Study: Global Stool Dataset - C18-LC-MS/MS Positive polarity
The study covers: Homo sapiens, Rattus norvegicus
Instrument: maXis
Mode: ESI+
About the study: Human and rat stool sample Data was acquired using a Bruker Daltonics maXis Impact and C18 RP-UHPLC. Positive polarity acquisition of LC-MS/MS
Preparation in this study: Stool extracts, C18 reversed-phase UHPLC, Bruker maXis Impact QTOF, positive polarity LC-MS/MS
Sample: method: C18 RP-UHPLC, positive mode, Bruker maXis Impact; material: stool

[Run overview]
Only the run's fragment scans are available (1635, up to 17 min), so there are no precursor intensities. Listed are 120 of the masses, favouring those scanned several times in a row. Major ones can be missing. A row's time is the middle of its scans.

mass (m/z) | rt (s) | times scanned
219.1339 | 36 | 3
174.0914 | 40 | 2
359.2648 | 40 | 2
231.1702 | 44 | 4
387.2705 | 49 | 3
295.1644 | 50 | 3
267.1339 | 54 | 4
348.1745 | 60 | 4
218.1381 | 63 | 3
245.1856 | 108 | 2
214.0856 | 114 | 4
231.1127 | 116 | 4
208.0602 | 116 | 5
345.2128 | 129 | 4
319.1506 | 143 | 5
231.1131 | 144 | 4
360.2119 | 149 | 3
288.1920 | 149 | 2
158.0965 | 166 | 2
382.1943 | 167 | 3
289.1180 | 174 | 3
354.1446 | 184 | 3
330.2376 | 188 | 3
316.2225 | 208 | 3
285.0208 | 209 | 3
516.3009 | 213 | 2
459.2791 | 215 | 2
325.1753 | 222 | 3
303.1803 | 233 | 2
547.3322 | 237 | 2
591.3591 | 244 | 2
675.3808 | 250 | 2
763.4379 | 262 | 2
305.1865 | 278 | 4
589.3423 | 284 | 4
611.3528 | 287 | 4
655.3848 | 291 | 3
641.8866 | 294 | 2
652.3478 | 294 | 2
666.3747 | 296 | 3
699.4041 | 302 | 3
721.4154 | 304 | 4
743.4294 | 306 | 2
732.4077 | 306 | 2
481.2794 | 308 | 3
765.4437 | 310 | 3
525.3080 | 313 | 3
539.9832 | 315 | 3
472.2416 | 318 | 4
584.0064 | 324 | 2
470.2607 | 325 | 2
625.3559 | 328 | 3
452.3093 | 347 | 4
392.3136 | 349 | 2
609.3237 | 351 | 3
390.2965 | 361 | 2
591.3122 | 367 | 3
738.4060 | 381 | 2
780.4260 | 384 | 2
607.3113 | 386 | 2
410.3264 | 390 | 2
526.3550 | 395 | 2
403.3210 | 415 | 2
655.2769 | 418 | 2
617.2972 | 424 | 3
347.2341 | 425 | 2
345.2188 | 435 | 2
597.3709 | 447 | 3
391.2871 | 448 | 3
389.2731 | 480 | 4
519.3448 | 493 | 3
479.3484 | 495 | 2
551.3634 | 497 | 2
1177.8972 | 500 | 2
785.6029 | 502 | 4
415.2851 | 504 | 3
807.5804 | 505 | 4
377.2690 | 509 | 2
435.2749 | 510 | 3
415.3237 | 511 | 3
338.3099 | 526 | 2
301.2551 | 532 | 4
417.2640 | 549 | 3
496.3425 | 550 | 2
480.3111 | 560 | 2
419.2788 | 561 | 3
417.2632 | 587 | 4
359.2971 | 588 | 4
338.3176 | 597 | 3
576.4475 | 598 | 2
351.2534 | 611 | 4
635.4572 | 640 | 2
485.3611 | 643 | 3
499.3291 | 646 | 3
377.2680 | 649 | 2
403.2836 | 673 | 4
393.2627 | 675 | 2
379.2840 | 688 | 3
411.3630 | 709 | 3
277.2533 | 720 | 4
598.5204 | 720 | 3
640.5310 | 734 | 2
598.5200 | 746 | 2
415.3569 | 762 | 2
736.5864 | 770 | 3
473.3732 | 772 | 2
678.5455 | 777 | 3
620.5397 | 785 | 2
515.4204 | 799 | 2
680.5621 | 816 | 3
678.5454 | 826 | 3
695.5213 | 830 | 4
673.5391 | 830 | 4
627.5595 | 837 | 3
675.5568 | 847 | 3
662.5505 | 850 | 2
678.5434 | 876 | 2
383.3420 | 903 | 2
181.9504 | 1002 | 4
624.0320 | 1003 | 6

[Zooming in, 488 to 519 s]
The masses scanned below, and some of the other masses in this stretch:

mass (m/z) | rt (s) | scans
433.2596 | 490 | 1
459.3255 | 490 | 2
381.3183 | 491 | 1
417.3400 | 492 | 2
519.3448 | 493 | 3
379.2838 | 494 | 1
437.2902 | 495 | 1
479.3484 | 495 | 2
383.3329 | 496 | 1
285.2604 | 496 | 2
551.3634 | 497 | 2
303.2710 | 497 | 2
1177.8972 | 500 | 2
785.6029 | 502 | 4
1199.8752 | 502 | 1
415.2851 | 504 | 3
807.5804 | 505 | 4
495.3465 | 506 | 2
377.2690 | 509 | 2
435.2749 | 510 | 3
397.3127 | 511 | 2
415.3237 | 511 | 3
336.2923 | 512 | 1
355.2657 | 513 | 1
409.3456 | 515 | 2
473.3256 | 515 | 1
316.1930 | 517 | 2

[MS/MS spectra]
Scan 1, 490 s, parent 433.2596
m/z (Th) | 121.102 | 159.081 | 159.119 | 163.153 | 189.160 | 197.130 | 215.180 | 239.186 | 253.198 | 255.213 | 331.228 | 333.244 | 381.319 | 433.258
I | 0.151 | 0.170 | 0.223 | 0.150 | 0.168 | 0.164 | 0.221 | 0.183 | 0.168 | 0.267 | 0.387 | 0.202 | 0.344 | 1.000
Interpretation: Tentative composition C25H37O6+.
Assigned peaks: 121.102 C9H13+; 159.081 C11H11O+; 159.119 C12H15+; 215.180 C16H23+; 253.198 C19H25+; 255.213 C19H27+; 331.228 C21H31O3+; 333.244 C21H33O3+; 433.258 C25H37O6+ (precursor)

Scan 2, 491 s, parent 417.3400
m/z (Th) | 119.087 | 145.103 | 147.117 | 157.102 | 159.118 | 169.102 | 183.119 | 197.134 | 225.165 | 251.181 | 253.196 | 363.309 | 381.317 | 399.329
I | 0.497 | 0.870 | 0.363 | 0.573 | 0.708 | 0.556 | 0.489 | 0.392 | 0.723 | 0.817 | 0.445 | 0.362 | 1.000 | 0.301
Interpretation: The ion is C27H45O3+.
Assigned peaks: 119.087 C9H11+; 145.103 C11H13+; 147.117 C11H15+; 157.102 C12H13+; 159.118 C12H15+; 169.102 C13H13+; 183.119 C14H15+; 197.134 C15H17+; 225.165 C17H21+; 363.309 C27H39+ (loss of 3 H2O); 381.317 C27H41O+ (loss of 2 H2O); 399.329 C27H43O2+ (loss of H2O)

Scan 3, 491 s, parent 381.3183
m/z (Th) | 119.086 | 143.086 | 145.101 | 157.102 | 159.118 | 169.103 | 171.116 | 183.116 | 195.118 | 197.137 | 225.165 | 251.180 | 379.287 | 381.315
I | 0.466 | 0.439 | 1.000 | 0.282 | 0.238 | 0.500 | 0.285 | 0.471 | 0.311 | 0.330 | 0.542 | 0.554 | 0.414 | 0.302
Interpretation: The ion is C27H41O+. Possibly formed in the source.
Assigned peaks: 119.086 C9H11+; 143.086 C11H11+; 145.101 C11H13+; 157.102 C12H13+; 159.118 C12H15+; 169.103 C13H13+; 171.116 C13H15+; 183.116 C14H15+; 195.118 C15H15+; 225.165 C17H21+; 251.180 C19H23+; 381.315 C27H41O+ (precursor)

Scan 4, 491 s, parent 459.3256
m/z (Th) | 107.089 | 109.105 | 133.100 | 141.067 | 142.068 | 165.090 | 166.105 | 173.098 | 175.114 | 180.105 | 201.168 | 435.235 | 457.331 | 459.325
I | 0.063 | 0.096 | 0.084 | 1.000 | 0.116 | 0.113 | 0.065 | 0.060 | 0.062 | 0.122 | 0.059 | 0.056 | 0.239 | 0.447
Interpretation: Tentative composition C27H43N2O4+. A better scan would help confirm this.
Assigned peaks: 141.067 C6H9N2O2+; 165.090 C10H13O2+; 173.098 C12H13O+; 175.114 C12H15O+; 459.325 C27H43N2O4+ (precursor)

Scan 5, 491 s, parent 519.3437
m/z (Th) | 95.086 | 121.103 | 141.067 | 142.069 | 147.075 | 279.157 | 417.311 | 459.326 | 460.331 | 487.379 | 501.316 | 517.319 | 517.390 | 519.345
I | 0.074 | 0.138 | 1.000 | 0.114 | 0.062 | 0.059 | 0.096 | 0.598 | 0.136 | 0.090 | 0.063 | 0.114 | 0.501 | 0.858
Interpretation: Losses from the precursor: C2H4O2 to 459.326. By mass alone: 147.075 C5H11N2O3+, 121.103 C9H13+. No formula scored well. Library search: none.

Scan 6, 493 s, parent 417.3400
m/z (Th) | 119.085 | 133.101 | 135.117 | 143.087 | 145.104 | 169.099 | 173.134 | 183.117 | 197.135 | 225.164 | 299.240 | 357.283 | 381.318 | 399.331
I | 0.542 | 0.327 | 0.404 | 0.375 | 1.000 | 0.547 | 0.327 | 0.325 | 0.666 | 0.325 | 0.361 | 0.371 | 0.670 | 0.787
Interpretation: The ion is C27H45O3+.
Assigned peaks: 119.085 C9H11+; 133.101 C10H13+; 135.117 C10H15+; 143.087 C11H11+; 145.104 C11H13+; 173.134 C13H17+; 183.117 C14H15+; 197.135 C15H17+; 225.164 C17H21+; 299.240 C21H31O+; 357.283 C24H37O2+ (loss of C3H8O); 381.318 C27H41O+ (loss of 2 H2O); 399.331 C27H43O2+ (loss of H2O)

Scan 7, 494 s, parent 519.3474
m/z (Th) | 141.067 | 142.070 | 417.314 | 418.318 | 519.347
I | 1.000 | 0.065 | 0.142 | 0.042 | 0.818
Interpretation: Ranked ion formulas (unconfirmed): C26H51N2O6S+, score 0.21. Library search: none.

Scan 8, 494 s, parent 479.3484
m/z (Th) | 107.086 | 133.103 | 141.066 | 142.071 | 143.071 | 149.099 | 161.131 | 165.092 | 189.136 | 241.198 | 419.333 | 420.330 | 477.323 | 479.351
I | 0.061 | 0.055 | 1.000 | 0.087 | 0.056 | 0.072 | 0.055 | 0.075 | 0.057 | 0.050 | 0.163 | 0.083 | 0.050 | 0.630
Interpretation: Tentative composition C30H48NaO3+. This ion alone may not settle the call.
Assigned peaks: 107.086 C8H11+; 133.103 C10H13+; 165.092 C10H13O2+; 241.198 C18H25+; 479.351 C30H48NaO3+ (precursor)

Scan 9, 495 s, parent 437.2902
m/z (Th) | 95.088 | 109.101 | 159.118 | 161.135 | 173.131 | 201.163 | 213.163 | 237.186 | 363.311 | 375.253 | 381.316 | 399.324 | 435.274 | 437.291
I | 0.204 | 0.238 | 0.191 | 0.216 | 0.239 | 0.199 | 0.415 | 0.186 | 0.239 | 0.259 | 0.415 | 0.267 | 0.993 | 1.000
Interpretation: By mass alone: 95.088 C7H11+. No formula scored well. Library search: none.

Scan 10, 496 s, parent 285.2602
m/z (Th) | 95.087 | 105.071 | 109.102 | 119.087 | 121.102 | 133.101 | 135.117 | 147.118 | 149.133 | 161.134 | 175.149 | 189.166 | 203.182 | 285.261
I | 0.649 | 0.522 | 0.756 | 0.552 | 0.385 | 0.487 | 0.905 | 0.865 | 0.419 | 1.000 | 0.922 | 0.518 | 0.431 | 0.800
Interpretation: [M+H-2H2O]+ of C21H36O2; probably pregnanediol, CC(O)C1CCC2C3CCC4CC(O)CCC4(C)C3CCC12C or a near isomer.
Chance of each structure for C21H36O2 [M+H-2H2O]+: 0.38 pregnanediol, CC(O)C1CCC2C3CCC4CC(O)CCC4(C)C3CCC12C; 0.62 other
Assigned peaks: 95.087 C7H11+; 105.071 C8H9+; 109.102 C8H13+; 119.087 C9H11+; 121.102 C9H13+; 133.101 C10H13+; 135.117 C10H15+; 147.118 C11H15+; 149.133 C11H17+; 161.134 C12H17+; 175.149 C13H19+; 189.166 C14H21+ (loss of C7H12); 203.182 C15H23+ (loss of C6H10); 285.261 C21H33+ (precursor)

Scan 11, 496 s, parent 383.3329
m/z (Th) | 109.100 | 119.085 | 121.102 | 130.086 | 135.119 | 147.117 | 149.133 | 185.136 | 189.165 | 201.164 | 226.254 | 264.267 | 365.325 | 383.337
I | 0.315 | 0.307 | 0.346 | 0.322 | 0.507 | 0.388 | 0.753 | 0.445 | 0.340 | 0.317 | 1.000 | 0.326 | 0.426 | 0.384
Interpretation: The ion is C27H43O+.

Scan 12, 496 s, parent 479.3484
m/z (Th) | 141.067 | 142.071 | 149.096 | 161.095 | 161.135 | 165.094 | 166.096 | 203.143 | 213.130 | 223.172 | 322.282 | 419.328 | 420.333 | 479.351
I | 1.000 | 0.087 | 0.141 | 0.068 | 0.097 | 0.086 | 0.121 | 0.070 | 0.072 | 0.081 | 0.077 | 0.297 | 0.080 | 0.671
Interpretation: Tentative composition C30H48NaO3+. This ion alone may not settle the call.
Assigned peaks: 213.130 C15H17O+; 223.172 C14H23O2+; 419.328 C28H44NaO+ (loss of C2H4O2); 479.351 C30H48NaO3+ (precursor)

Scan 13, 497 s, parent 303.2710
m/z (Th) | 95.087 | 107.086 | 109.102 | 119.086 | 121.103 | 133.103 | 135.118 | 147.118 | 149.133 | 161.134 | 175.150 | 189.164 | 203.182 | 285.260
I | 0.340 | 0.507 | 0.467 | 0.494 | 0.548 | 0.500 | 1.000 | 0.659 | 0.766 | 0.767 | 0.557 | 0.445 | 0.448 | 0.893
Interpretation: Elutes with scan 10, and together they fit one molecule, C21H36O2, as [M+H-2H2O]+ there and [M+H-H2O]+ here. So this ion is probably C21H35O+.
Chance of each structure: 0.11 pregnanediol, CC(O)C1CCC2C3CCC4CC(O)CCC4(C)C3CCC12C as [M+H-H2O]+; 0.08 5alpha-Pregnan-20-one, CC(=O)C1CCC2C3CCC4CCCCC4(C)C3CCC12C as [M+H]+; 0.06 CC12CCCCC1=CCC1C2CCC2(C)C(CCO)CCC12 as [M+H]+; 0.04 3beta-Hydroxypregn-5-ene, CCC1CCC2C3CC=C4CC(O)CCC4(C)C3CCC12C as [M+H]+; 0.71 other
Assigned peaks: 95.087 C7H11+; 107.086 C8H11+; 109.102 C8H13+; 119.086 C9H11+; 121.103 C9H13+; 133.103 C10H13+; 135.118 C10H15+; 147.118 C11H15+; 149.133 C11H17+; 161.134 C12H17+; 175.150 C13H19+; 189.164 C14H21+; 203.182 C15H23+; 285.260 C21H33+ (loss of H2O)

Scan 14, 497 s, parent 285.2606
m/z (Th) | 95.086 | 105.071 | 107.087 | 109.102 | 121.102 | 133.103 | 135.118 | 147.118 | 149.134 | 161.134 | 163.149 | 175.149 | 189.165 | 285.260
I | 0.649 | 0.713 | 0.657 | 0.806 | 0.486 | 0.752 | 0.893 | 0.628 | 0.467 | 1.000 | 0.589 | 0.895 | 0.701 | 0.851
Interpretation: [M+H-2H2O]+ of C21H36O2; probably pregnanediol, CC(O)C1CCC2C3CCC4CC(O)CCC4(C)C3CCC12C or a near isomer.
Chance of each structure for C21H36O2 [M+H-2H2O]+: 0.39 pregnanediol, CC(O)C1CCC2C3CCC4CC(O)CCC4(C)C3CCC12C; 0.61 other
Assigned peaks: 95.086 C7H11+; 105.071 C8H9+; 107.087 C8H11+; 109.102 C8H13+; 121.102 C9H13+; 133.103 C10H13+; 135.118 C10H15+; 147.118 C11H15+; 149.134 C11H17+; 161.134 C12H17+; 163.149 C12H19+; 175.149 C13H19+; 189.165 C14H21+ (loss of C7H12); 285.260 C21H33+ (precursor)

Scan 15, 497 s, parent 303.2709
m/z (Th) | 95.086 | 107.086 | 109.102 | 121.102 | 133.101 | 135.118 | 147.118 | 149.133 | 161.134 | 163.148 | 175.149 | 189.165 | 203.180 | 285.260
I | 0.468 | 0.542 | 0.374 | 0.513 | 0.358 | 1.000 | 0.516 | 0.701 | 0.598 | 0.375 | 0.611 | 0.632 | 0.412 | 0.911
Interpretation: Elutes with scan 10, and together they fit one molecule, C21H36O2, as [M+H-2H2O]+ there and [M+H-H2O]+ here. The ion is then C21H35O+.
Chance of each structure: 0.11 pregnanediol, CC(O)C1CCC2C3CCC4CC(O)CCC4(C)C3CCC12C as [M+H-H2O]+; 0.08 5alpha-Pregnan-20-one, CC(=O)C1CCC2C3CCC4CCCCC4(C)C3CCC12C as [M+H]+; 0.06 CC12CCCCC1=CCC1C2CCC2(C)C(CCO)CCC12 as [M+H]+; 0.04 3beta-Hydroxypregn-5-ene, CCC1CCC2C3CC=C4CC(O)CCC4(C)C3CCC12C as [M+H]+; 0.71 other
Assigned peaks: 95.086 C7H11+; 107.086 C8H11+; 109.102 C8H13+; 121.102 C9H13+; 133.101 C10H13+; 135.118 C10H15+; 147.118 C11H15+; 149.133 C11H17+; 161.134 C12H17+; 163.148 C12H19+; 175.149 C13H19+; 189.165 C14H21+; 203.180 C15H23+; 285.260 C21H33+ (loss of H2O)

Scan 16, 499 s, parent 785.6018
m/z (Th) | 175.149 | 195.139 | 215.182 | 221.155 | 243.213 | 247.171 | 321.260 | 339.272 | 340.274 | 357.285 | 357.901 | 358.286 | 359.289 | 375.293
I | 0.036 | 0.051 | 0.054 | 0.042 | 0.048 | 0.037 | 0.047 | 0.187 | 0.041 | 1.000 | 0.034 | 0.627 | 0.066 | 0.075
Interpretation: The ion is C48H81O8+. Some main peaks are unassigned, so the spectrum may be mixed.

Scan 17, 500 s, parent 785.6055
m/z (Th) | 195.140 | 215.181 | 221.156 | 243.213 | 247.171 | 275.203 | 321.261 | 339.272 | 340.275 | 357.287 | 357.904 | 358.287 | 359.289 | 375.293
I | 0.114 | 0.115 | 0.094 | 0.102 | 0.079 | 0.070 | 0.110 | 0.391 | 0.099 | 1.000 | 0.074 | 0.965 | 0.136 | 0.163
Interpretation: The ion is C48H81O8+. Likely class: Steroids and steroid derivatives.
Assigned peaks: 195.140 C12H19O2+; 215.181 C16H23+; 221.156 C14H21O2+; 243.213 C18H27+; 247.171 C16H23O2+; 275.203 C18H27O2+; 321.261 C24H33+; 339.272 C24H35O+; 375.293 C24H39O3+

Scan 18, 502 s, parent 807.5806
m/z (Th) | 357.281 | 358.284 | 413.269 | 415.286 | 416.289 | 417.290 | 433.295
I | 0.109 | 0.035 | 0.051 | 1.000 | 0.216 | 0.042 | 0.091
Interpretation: The ion is C48H80NaO8+.

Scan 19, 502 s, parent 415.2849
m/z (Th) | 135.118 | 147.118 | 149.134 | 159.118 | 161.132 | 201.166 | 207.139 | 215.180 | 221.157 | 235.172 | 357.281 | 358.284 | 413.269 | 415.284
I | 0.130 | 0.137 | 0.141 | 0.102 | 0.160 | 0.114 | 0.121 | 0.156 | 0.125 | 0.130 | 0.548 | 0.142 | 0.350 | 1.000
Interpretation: C24H40O4, [M+Na]+: Deoxycholic acid or an isomer (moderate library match). CC(CCC(=O)O)C1CCC2C3CCC4CC(O)CCC4(C)C3CC(O)C12C The isomer Hyodeoxycholic acid (CC(CCC(=O)O)C1CCC2C3CC(O)C4CC(O)CCC4(C)C3CCC12C) fits about as well.
Assigned peaks: 135.118 C10H15+; 147.118 C11H15+; 149.134 C11H17+; 159.118 C12H15+; 201.166 C15H21+; 221.157 C14H21O2+; 235.172 C15H23O2+; 415.284 C24H40NaO4+ (precursor)

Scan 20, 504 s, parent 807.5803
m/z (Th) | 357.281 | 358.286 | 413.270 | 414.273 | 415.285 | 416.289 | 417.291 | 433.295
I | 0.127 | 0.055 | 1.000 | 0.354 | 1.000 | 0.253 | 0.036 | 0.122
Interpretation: Appears at about the same time as scan 19, and together they fit one molecule, C24H40O4, as [M+Na]+ there and [2M+Na]+ here. The ion is then C48H80NaO8+.

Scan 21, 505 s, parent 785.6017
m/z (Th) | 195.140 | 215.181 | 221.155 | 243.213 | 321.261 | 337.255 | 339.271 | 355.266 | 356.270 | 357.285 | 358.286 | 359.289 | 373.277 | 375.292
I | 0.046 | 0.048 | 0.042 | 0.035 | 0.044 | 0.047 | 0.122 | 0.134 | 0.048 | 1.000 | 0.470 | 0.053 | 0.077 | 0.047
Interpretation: Comes out with scan 19, and the two masses fit one molecule, C24H40O4, as [M+Na]+ there and [2M+H]+ here. So this ion is probably C48H81O8+.

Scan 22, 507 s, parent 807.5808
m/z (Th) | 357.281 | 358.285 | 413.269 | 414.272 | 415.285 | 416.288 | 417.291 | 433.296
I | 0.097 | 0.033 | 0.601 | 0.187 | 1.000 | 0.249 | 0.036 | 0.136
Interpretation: Appears at about the same time as scan 19, and together they fit one molecule, C24H40O4, as [M+Na]+ there and [2M+Na]+ here. So this ion is probably C48H80NaO8+.

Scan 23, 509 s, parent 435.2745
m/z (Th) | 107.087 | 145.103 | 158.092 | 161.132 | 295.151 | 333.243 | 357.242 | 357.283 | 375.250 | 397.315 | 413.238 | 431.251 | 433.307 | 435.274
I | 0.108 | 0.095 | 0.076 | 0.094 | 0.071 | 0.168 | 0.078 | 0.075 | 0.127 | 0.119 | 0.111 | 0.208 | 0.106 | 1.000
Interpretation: Losses from the precursor: C2H4O2 to 375.250. By mass alone: 107.087 C8H11+. No formula scored well. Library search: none.

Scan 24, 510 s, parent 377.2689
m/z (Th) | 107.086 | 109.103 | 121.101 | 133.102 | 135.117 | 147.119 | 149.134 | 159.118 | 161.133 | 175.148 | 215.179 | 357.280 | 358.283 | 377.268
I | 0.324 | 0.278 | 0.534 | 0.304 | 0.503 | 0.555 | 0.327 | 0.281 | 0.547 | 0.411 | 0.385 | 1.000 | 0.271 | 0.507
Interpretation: Tentative composition C23H37O4+.
Assigned peaks: 107.086 C8H11+; 109.103 C8H13+; 121.101 C9H13+; 133.102 C10H13+; 135.117 C10H15+; 147.119 C11H15+; 149.134 C11H17+; 159.118 C12H15+; 161.133 C12H17+; 175.148 C13H19+; 215.179 C16H23+; 377.268 C23H37O4+ (precursor)

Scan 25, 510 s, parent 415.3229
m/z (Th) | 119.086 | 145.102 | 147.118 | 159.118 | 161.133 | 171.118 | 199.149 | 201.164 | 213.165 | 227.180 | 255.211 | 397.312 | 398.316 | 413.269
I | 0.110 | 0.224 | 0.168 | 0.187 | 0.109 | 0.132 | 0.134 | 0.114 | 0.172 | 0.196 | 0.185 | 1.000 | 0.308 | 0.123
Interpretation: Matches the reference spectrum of trihydroxycholestanoic acid. Formula C27H46O5, ion [M+H-2H2O]+, structure CC(CCCC(C)C1CCC2C3C(O)CC4CC(O)CCC4(C)C3CC(O)C12C)C(=O)O.
Assigned peaks: 119.086 C9H11+; 145.102 C11H13+; 147.118 C11H15+; 159.118 C12H15+; 161.133 C12H17+; 171.118 C13H15+; 199.149 C15H19+; 201.164 C15H21+; 213.165 C16H21+; 227.180 C17H23+; 255.211 C19H27+; 397.312 C27H41O2+ (loss of H2O)

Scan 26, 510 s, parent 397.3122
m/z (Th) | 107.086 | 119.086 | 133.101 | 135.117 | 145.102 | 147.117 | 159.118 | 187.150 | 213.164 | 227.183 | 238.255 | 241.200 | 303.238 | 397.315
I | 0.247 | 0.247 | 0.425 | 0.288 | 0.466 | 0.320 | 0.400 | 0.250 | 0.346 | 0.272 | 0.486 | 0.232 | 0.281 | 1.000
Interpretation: C27H41O2+; most likely C27H44O4 as [M+H-2H2O]+. No structure assigned.
Assigned peaks: 107.086 C8H11+; 119.086 C9H11+; 133.101 C10H13+; 135.117 C10H15+; 145.102 C11H13+; 147.117 C11H15+; 159.118 C12H15+; 187.150 C14H19+; 213.164 C16H21+; 397.315 C27H41O2+ (precursor)

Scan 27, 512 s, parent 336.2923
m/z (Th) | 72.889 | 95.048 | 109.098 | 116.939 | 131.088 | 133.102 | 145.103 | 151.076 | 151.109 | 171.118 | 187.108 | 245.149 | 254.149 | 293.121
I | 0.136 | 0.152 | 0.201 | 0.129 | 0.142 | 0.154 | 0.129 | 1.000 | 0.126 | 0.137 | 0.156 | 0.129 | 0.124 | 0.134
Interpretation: Tentative composition C21H38NO2+. Some main peaks are unassigned, so the spectrum may be mixed.

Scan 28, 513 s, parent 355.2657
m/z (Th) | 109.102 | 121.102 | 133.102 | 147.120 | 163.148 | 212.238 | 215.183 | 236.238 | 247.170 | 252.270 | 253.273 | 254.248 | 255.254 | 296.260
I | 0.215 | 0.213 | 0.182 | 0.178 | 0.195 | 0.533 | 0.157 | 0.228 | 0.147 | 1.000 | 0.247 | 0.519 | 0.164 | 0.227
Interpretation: Tentative composition C24H35O2+. A better scan would help confirm this. Some main peaks are unassigned, so the spectrum may be mixed.

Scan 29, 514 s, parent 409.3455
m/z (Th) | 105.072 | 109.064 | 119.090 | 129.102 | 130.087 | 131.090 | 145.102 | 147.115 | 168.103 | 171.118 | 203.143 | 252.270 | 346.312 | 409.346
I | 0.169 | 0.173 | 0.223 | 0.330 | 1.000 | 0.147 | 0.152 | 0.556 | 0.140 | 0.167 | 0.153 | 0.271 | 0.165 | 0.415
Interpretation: Tentatively the lipid FA 18:2 amide of lysine (C24H44N2O3, [M+H]+).
Assigned peaks: 105.072 C8H9+; 109.064 C7H9O+; 129.102 C6H13N2O+; 130.087 C6H12NO2+; 145.102 C11H13+; 147.115 C6H15N2O2+; 168.103 C9H14NO2+; 171.118 C13H15+; 203.143 C14H19O+; 252.270 C17H34N+; 346.312 C23H40NO+ (loss of CH5NO2); 409.346 C24H45N2O3+ (precursor)

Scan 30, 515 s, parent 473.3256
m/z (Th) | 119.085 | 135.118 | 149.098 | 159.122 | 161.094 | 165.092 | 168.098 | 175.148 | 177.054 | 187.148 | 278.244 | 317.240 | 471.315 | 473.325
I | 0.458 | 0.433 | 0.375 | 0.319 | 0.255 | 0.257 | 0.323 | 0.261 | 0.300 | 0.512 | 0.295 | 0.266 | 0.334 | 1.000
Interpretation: Tentative composition C27H46NaO5+. This ion alone may not settle the call.

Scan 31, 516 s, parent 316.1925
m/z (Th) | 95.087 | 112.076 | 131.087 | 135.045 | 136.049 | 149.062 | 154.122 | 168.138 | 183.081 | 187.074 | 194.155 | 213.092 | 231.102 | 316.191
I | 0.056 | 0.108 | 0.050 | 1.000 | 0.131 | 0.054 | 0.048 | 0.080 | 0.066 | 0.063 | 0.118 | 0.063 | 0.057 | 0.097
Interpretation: [M+H]+ of C19H25NO3, probably piperettine, O=C(CCCCC=Cc1ccc2c(c1)OCO2)N1CCCCC1. Likely class: Benzodioxoles.
Chance of each structure for C19H25NO3 [M+H]+: 0.75 piperettine, O=C(CCCCC=Cc1ccc2c(c1)OCO2)N1CCCCC1; 0.25 other
Assigned peaks: 95.087 C7H11+; 112.076 C6H10NO+ (piece *C(=O)N1CCCCC1); 131.087 C10H11+; 135.045 C8H7O2+; 149.062 C9H9O2+ (piece *C=Cc1ccc2c(c1)OCO2); 154.122 C9H16NO+ (piece *CCCC(=O)N1CCCCC1); 168.138 C10H18NO+ (piece *CCCCC(=O)N1CCCCC1); 183.081 C13H11O+; 187.074 C12H11O2+; 194.155 C12H20NO+ (piece *C=CCCCCC(=O)N1CCCCC1); 213.092 C14H13O2+; 231.102 C14H15O3+ (piece *C(=O)CCCCC=Cc1ccc2c(c1)OCO2); 316.191 C19H26NO3+ (precursor)

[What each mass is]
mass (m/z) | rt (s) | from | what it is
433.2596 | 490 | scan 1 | tentatively C25H37O6+
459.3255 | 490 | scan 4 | tentatively C27H43N2O4+
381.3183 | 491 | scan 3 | probably C27H41O+
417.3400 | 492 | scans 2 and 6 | C27H45O3+
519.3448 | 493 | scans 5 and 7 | not assigned
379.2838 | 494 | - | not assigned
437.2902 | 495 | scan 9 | not assigned
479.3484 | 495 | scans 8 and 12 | tentatively C30H48NaO3+
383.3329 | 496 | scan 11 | probably C27H43O+
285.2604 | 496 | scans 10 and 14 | likely pregnanediol or an isomer, C21H36O2 [M+H-2H2O]+
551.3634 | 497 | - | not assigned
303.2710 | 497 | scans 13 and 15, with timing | probably [M+H-H2O]+ of the molecule that gives 285.2604 (likely pregnanediol or an isomer)
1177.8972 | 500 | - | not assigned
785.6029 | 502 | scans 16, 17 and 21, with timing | probably [2M+H]+ of the molecule that gives 415.2851 (tentatively Deoxycholic acid or an isomer)
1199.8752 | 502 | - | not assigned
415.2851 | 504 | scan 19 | tentatively Deoxycholic acid or an isomer, C24H40O4 [M+Na]+
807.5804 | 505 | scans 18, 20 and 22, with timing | probably [2M+Na]+ of the molecule that gives 415.2851 (tentatively Deoxycholic acid or an isomer)
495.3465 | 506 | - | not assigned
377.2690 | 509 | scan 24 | tentatively C23H37O4+
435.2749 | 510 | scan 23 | not assigned
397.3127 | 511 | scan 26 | probably C27H44O4 [M+H-2H2O]+
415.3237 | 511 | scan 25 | putatively trihydroxycholestanoic acid, C27H46O5 [M+H-2H2O]+
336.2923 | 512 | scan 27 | tentatively C21H38NO2+ (the spectrum may be mixed)
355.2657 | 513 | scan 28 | tentatively C24H35O2+ (the spectrum may be mixed)
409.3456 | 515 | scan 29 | tentatively FA 18:2 amide of lysine, C24H44N2O3 [M+H]+
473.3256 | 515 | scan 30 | tentatively C27H46NaO5+
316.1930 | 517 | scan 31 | likely piperettine, C19H25NO3 [M+H]+

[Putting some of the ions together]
- At 496 s, 2 masses probably come from one molecule, likely pregnanediol or an isomer (C21H36O2): 285.2604 [M+H-2H2O]+ and 303.2710 [M+H-H2O]+.
- At 504 s, 3 masses probably come from one molecule, tentatively Deoxycholic acid or an isomer (C24H40O4): 415.2851 [M+Na]+, 785.6029 [2M+H]+ and 807.5804 [2M+Na]+.